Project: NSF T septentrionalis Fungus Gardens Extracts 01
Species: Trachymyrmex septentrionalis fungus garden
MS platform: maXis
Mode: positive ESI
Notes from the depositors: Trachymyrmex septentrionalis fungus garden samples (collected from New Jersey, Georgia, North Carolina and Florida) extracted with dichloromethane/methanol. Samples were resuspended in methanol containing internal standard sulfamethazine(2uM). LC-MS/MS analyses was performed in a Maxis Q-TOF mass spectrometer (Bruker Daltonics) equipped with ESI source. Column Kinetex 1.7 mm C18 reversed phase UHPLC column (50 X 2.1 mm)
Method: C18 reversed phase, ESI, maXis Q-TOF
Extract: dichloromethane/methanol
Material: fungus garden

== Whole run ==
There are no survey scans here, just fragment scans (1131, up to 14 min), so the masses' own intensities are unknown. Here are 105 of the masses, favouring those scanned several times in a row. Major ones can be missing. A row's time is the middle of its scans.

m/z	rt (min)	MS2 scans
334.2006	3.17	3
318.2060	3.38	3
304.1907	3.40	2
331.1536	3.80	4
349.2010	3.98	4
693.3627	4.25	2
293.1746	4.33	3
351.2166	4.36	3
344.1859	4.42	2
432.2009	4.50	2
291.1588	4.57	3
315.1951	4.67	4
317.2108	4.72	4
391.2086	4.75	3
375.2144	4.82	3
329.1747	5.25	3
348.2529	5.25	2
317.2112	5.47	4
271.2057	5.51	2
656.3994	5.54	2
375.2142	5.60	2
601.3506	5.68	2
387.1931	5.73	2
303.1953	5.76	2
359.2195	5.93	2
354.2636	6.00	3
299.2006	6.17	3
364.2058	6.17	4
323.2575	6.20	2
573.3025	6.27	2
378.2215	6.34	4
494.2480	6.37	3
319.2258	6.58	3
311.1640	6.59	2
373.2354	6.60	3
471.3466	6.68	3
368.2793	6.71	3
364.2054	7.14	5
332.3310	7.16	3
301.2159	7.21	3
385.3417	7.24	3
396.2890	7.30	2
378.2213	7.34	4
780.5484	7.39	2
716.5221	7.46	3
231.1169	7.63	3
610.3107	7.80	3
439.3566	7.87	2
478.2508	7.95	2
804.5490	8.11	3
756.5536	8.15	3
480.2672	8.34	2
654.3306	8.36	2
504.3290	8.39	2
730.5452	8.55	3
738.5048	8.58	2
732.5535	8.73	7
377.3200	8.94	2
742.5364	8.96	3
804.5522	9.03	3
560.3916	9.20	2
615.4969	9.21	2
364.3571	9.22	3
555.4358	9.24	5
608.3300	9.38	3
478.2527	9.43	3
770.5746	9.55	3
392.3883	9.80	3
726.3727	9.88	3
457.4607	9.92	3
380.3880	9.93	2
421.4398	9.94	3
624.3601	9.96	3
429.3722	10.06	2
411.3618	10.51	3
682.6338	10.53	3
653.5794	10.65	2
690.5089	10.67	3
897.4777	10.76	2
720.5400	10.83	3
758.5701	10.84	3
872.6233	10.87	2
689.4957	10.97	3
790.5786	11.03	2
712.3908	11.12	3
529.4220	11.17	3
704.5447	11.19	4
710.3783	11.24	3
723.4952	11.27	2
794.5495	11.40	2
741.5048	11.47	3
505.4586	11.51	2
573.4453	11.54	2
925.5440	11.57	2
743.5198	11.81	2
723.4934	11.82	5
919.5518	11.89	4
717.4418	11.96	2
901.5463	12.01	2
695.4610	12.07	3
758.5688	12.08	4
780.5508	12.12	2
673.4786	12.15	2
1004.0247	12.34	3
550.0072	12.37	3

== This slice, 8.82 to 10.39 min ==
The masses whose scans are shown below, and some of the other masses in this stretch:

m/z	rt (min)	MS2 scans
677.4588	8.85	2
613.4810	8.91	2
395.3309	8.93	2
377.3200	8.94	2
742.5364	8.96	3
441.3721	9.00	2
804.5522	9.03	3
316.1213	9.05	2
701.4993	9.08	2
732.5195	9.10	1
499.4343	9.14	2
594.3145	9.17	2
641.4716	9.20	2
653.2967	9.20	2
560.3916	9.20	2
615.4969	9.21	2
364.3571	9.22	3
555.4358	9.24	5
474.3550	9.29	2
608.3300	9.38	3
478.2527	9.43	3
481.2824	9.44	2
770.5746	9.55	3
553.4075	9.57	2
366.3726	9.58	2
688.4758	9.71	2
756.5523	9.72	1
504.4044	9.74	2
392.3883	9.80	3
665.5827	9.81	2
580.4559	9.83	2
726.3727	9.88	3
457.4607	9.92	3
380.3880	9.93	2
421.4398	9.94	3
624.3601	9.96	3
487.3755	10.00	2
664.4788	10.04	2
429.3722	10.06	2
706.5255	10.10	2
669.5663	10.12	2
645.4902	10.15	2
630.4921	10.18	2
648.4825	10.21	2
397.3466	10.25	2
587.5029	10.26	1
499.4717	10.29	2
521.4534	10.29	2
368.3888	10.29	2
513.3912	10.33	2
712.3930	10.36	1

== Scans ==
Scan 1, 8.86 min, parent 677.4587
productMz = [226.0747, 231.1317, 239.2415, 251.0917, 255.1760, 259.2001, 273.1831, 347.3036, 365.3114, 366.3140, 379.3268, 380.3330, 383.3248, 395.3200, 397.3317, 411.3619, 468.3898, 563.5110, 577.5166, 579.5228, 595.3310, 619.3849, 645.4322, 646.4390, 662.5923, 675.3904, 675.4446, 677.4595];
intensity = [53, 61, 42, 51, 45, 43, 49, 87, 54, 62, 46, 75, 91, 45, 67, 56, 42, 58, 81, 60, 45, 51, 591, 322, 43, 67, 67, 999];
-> Tentative composition C37H66NaO9+. Confidence 0.79.
Peak assignments: 677.4595 C37H66NaO9+ (precursor); 646.4390 C36H63NaO8+•; 645.4322 C36H62NaO8+ (CH4O lost); 411.3619 C29H47O+; 397.3317 C24H45O4+; 273.1831 C16H26NaO2+; 251.0917 C13H15O5+

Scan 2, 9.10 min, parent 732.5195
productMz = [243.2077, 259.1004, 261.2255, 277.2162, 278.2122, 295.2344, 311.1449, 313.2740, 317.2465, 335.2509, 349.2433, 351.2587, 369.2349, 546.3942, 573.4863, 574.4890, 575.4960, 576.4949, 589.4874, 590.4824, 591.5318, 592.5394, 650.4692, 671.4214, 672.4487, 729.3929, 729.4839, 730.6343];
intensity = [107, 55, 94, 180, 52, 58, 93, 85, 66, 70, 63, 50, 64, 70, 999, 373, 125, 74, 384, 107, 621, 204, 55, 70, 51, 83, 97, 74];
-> Tentative composition C39H75NO9P+. A better scan would help confirm this. Confidence 0.78.
Peak assignments: 591.5318 C38H71O4+; 590.4824 C37H67O3P+•; 573.4863 C37H65O4+; 317.2465 C21H33O2+; 313.2740 C19H37O3+; 278.2122 C17H28NO2+; 277.2162 C18H29O2+

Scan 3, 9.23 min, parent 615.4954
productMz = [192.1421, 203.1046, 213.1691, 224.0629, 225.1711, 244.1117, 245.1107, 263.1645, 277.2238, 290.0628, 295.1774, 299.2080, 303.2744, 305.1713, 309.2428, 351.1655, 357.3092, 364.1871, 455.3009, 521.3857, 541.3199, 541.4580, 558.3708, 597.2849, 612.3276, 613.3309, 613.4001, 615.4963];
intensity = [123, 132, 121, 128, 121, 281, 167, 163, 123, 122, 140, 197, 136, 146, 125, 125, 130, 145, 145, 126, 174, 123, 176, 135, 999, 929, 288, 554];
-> Tentative composition C39H67O5+. A better scan would help confirm this. Much of the strong signal is not assigned to this ion.

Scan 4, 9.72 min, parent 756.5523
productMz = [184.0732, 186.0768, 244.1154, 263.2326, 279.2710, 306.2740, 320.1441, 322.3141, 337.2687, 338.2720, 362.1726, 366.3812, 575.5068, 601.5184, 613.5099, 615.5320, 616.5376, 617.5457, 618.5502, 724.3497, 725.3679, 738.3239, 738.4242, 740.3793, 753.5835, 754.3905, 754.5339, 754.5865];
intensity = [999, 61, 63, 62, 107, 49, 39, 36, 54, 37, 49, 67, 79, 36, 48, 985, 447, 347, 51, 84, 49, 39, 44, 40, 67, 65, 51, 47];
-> The ion is C42H79NO8P+. Confidence 0.99. Class: Glycerophospholipids.
Peak assignments: 615.5320 C40H71O4+; 362.1726 C16H29NO6P+; 184.0732 C5H15NO4P+

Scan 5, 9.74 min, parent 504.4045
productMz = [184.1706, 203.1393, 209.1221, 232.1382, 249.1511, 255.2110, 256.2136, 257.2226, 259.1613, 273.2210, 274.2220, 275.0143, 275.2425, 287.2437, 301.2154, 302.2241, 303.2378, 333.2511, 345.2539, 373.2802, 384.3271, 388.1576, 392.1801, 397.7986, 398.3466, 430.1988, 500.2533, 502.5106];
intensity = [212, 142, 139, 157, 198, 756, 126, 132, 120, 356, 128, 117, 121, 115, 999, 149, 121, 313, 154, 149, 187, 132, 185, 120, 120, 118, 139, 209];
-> Tentative composition C31H54NO4+.

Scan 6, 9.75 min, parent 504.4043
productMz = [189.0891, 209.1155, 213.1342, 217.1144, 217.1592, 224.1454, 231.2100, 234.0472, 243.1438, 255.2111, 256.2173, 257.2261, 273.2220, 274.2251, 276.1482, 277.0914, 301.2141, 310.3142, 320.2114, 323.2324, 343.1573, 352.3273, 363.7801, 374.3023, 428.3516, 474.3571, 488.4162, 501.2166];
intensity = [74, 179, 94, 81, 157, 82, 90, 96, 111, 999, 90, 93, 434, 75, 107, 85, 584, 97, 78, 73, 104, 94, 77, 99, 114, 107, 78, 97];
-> Tentative composition C31H54NO4+. Confidence 0.88.
Peak assignments: 474.3571 C29H48NO4+ (C2H6 lost); 428.3516 C28H46NO2+ (C3H8O2 lost); 273.2220 C19H29O+; 257.2261 C19H29+; 255.2111 C19H27+; 231.2100 C17H27+; 217.1592 C15H21O+

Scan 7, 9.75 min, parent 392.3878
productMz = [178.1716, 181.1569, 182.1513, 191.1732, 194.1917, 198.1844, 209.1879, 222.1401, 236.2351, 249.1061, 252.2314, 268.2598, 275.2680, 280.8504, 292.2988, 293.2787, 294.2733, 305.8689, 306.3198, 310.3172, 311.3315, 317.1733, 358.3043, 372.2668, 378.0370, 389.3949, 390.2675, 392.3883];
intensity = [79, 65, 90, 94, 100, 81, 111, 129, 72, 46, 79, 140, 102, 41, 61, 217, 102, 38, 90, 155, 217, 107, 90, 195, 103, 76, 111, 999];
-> Tentative composition C26H50NO+. A better scan would help confirm this.

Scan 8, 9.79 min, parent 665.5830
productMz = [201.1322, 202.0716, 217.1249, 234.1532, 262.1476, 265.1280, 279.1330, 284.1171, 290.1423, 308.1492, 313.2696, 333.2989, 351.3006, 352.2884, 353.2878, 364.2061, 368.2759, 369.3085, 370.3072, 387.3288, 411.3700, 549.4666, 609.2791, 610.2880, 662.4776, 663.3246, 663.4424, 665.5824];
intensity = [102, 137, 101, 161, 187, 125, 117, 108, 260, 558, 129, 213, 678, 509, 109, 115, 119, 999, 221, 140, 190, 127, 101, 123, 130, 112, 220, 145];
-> Tentative composition C40H77N2O5+.

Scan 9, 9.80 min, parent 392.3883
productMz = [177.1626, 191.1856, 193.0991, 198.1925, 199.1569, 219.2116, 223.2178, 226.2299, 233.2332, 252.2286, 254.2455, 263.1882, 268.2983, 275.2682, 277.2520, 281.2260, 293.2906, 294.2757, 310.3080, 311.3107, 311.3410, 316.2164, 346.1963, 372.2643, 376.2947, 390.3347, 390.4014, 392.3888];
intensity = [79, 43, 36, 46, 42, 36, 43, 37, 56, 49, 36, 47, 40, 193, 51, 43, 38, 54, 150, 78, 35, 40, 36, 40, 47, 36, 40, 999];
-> Tentative composition C26H50NO+. A better scan would help confirm this.

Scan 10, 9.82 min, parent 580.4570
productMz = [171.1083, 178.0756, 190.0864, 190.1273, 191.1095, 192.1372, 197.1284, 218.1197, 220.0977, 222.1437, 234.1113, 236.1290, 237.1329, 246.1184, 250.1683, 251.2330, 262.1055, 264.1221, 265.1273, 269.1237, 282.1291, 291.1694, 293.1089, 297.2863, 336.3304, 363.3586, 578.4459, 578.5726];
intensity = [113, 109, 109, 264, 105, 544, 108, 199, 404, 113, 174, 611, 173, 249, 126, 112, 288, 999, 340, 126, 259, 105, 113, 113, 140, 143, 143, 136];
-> Tentative composition C34H62NO6+. Another ion of the same compound would help confirm this.

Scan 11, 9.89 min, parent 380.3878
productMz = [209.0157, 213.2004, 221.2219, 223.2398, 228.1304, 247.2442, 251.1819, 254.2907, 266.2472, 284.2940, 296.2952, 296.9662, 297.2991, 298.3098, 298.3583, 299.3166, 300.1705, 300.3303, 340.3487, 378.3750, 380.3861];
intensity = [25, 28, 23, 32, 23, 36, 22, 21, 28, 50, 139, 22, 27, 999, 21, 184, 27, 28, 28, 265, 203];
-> The ion is C25H50NO+. A better scan would help confirm this. Confidence 0.94.
Peak assignments: 380.3861 C25H50NO+ (precursor); 298.3098 C19H40NO+ (C6H10 lost); 296.2952 C19H38NO+ (C6H12 lost); 284.2940 C18H38NO+ (C7H12 lost)

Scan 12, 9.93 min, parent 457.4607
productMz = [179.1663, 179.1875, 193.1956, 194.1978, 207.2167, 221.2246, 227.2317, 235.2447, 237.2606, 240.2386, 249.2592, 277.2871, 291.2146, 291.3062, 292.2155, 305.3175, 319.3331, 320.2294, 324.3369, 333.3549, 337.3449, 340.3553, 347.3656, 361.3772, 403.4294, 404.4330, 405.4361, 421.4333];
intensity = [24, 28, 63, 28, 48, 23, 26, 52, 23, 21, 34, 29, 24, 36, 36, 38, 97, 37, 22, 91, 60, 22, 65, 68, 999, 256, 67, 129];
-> Tentative composition C29H61O3+. Confidence 0.56.
Peak assignments: 403.4294 C29H55+ (3 H2O lost); 193.1956 C14H25+

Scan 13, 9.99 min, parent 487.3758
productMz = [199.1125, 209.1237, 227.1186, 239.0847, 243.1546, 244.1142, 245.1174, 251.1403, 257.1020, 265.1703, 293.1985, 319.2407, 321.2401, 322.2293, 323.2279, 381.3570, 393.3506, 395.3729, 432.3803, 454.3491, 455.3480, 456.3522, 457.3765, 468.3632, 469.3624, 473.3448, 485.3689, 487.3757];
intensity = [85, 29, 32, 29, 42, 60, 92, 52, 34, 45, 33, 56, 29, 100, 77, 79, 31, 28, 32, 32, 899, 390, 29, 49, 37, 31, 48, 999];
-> Tentative composition C31H51O4+. A better scan would help confirm this.

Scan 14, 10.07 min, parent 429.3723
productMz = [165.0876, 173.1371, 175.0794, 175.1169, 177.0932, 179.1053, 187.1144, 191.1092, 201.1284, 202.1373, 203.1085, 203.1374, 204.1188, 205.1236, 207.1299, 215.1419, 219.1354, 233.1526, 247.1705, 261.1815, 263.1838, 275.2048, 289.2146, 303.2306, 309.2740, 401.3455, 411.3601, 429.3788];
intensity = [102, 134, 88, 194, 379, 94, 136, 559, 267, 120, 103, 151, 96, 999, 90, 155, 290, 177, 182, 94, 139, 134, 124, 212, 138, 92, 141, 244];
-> Tentative composition C29H49O2+.

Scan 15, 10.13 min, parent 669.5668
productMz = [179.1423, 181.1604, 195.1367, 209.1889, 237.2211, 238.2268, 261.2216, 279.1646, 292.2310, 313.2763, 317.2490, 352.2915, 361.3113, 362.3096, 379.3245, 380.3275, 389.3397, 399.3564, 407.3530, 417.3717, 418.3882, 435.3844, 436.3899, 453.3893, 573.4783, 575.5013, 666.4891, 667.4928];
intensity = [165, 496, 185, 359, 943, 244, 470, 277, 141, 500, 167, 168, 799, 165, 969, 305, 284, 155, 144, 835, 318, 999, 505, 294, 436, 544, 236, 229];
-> Tentative composition C40H77O7+. A better scan would help confirm this.

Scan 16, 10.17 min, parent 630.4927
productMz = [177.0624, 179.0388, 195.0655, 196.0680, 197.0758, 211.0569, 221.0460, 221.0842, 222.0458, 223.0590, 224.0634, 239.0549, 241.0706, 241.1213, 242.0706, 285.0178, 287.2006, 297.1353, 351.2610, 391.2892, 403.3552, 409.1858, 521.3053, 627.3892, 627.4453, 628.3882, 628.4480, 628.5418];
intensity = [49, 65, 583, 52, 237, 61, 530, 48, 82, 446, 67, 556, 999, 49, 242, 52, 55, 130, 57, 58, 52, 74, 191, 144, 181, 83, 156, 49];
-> Tentative composition C35H68NO8+. A better scan would help confirm this. Confidence 0.83.
Peak assignments: 287.2006 C19H27O2+; 241.1213 C16H17O2+; 241.0706 C11H13O6+; 239.0549 C11H11O6+; 223.0590 C11H11O5+; 195.0655 C10H11O4+

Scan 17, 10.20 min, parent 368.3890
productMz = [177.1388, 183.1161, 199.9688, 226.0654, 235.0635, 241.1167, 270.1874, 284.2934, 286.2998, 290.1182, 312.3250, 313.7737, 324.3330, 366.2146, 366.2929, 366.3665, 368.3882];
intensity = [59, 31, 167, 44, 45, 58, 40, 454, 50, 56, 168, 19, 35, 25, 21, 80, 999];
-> Tentative composition C24H50NO+. Confidence 0.68.
Peak assignments: 368.3882 C24H50NO+ (precursor); 312.3250 C20H42NO+ (C4H8 lost); 284.2934 C18H38NO+ (C6H12 lost)

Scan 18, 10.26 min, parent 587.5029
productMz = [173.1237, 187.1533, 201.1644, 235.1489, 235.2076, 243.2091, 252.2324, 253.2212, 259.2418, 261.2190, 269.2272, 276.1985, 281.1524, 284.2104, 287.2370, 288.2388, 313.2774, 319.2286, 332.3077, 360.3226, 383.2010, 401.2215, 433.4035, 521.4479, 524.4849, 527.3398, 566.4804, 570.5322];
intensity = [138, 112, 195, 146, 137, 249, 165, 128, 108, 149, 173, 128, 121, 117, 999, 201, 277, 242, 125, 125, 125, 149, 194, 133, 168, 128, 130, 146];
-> The ion is C38H67O4+.

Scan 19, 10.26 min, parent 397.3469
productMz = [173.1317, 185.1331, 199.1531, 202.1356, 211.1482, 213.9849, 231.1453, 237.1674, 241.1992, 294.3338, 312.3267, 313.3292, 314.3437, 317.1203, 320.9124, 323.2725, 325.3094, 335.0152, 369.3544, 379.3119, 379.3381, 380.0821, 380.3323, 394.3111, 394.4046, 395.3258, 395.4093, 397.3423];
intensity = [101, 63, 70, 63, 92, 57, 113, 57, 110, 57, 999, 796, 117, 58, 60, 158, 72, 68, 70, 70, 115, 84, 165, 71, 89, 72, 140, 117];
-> Tentative composition C28H45O+. A better scan would help confirm this. Much of the strong signal is not assigned to this ion.

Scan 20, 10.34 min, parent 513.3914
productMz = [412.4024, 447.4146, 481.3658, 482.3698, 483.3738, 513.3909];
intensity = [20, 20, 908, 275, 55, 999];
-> Tentative composition C31H54NaO4+. Confidence 0.66.
Peak assignments: 513.3909 C31H54NaO4+ (precursor); 481.3658 C30H50NaO3+ (CH4O lost)

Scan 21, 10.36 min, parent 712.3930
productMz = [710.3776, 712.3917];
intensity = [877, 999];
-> Candidate ion formulas, none certain: C33H62NO13S+ 0.58.

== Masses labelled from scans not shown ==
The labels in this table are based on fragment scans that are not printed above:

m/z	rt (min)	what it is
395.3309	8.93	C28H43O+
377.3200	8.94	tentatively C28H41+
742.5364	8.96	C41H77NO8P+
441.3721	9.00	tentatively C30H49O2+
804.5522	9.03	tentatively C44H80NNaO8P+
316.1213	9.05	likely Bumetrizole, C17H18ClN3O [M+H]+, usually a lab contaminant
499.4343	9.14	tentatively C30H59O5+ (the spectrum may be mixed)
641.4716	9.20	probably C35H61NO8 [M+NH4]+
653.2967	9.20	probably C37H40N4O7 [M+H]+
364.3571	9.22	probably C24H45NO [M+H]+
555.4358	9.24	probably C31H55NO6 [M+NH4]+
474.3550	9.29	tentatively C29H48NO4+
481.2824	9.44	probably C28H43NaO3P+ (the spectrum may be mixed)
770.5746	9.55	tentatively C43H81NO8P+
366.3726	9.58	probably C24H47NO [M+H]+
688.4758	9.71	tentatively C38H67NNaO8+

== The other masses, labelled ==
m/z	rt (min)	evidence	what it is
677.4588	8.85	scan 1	tentatively C37H66NaO9+
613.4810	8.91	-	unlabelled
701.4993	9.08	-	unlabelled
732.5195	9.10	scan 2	tentatively C39H75NO9P+
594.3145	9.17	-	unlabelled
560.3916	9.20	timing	probably [M+Na]+ of the molecule that gives 555.4358 (C31H55NO6)
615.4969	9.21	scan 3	tentatively C39H67O5+ (the spectrum may be mixed)
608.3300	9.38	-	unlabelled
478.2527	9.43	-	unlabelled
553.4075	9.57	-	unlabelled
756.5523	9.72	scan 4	C42H79NO8P+
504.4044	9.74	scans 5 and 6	tentatively C31H54NO4+
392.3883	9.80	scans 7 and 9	tentatively C26H50NO+
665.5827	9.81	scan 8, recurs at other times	tentatively C40H77N2O5+ (perhaps background, or a peak's tail)
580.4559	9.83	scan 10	tentatively C34H62NO6+
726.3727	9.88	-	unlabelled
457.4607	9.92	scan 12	tentatively C29H61O3+
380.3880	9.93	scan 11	probably C25H50NO+
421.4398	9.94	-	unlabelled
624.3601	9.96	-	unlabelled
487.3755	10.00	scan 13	tentatively C31H51O4+
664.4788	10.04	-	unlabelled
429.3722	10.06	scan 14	tentatively C29H49O2+
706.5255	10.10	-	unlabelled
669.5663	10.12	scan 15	tentatively C40H77O7+
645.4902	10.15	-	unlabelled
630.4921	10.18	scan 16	tentatively C35H68NO8+
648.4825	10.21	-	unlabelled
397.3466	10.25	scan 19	tentatively C28H45O+ (the spectrum may be mixed)
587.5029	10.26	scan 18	probably C38H67O4+
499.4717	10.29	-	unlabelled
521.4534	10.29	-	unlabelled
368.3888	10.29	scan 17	tentatively C24H50NO+
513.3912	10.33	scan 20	tentatively C31H54NaO4+
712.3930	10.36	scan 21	unlabelled

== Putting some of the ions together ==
- At 9.24 min, 2 masses probably come from one molecule, C31H55NO6: 555.4358 [M+NH4]+ and 560.3916 [M+Na]+.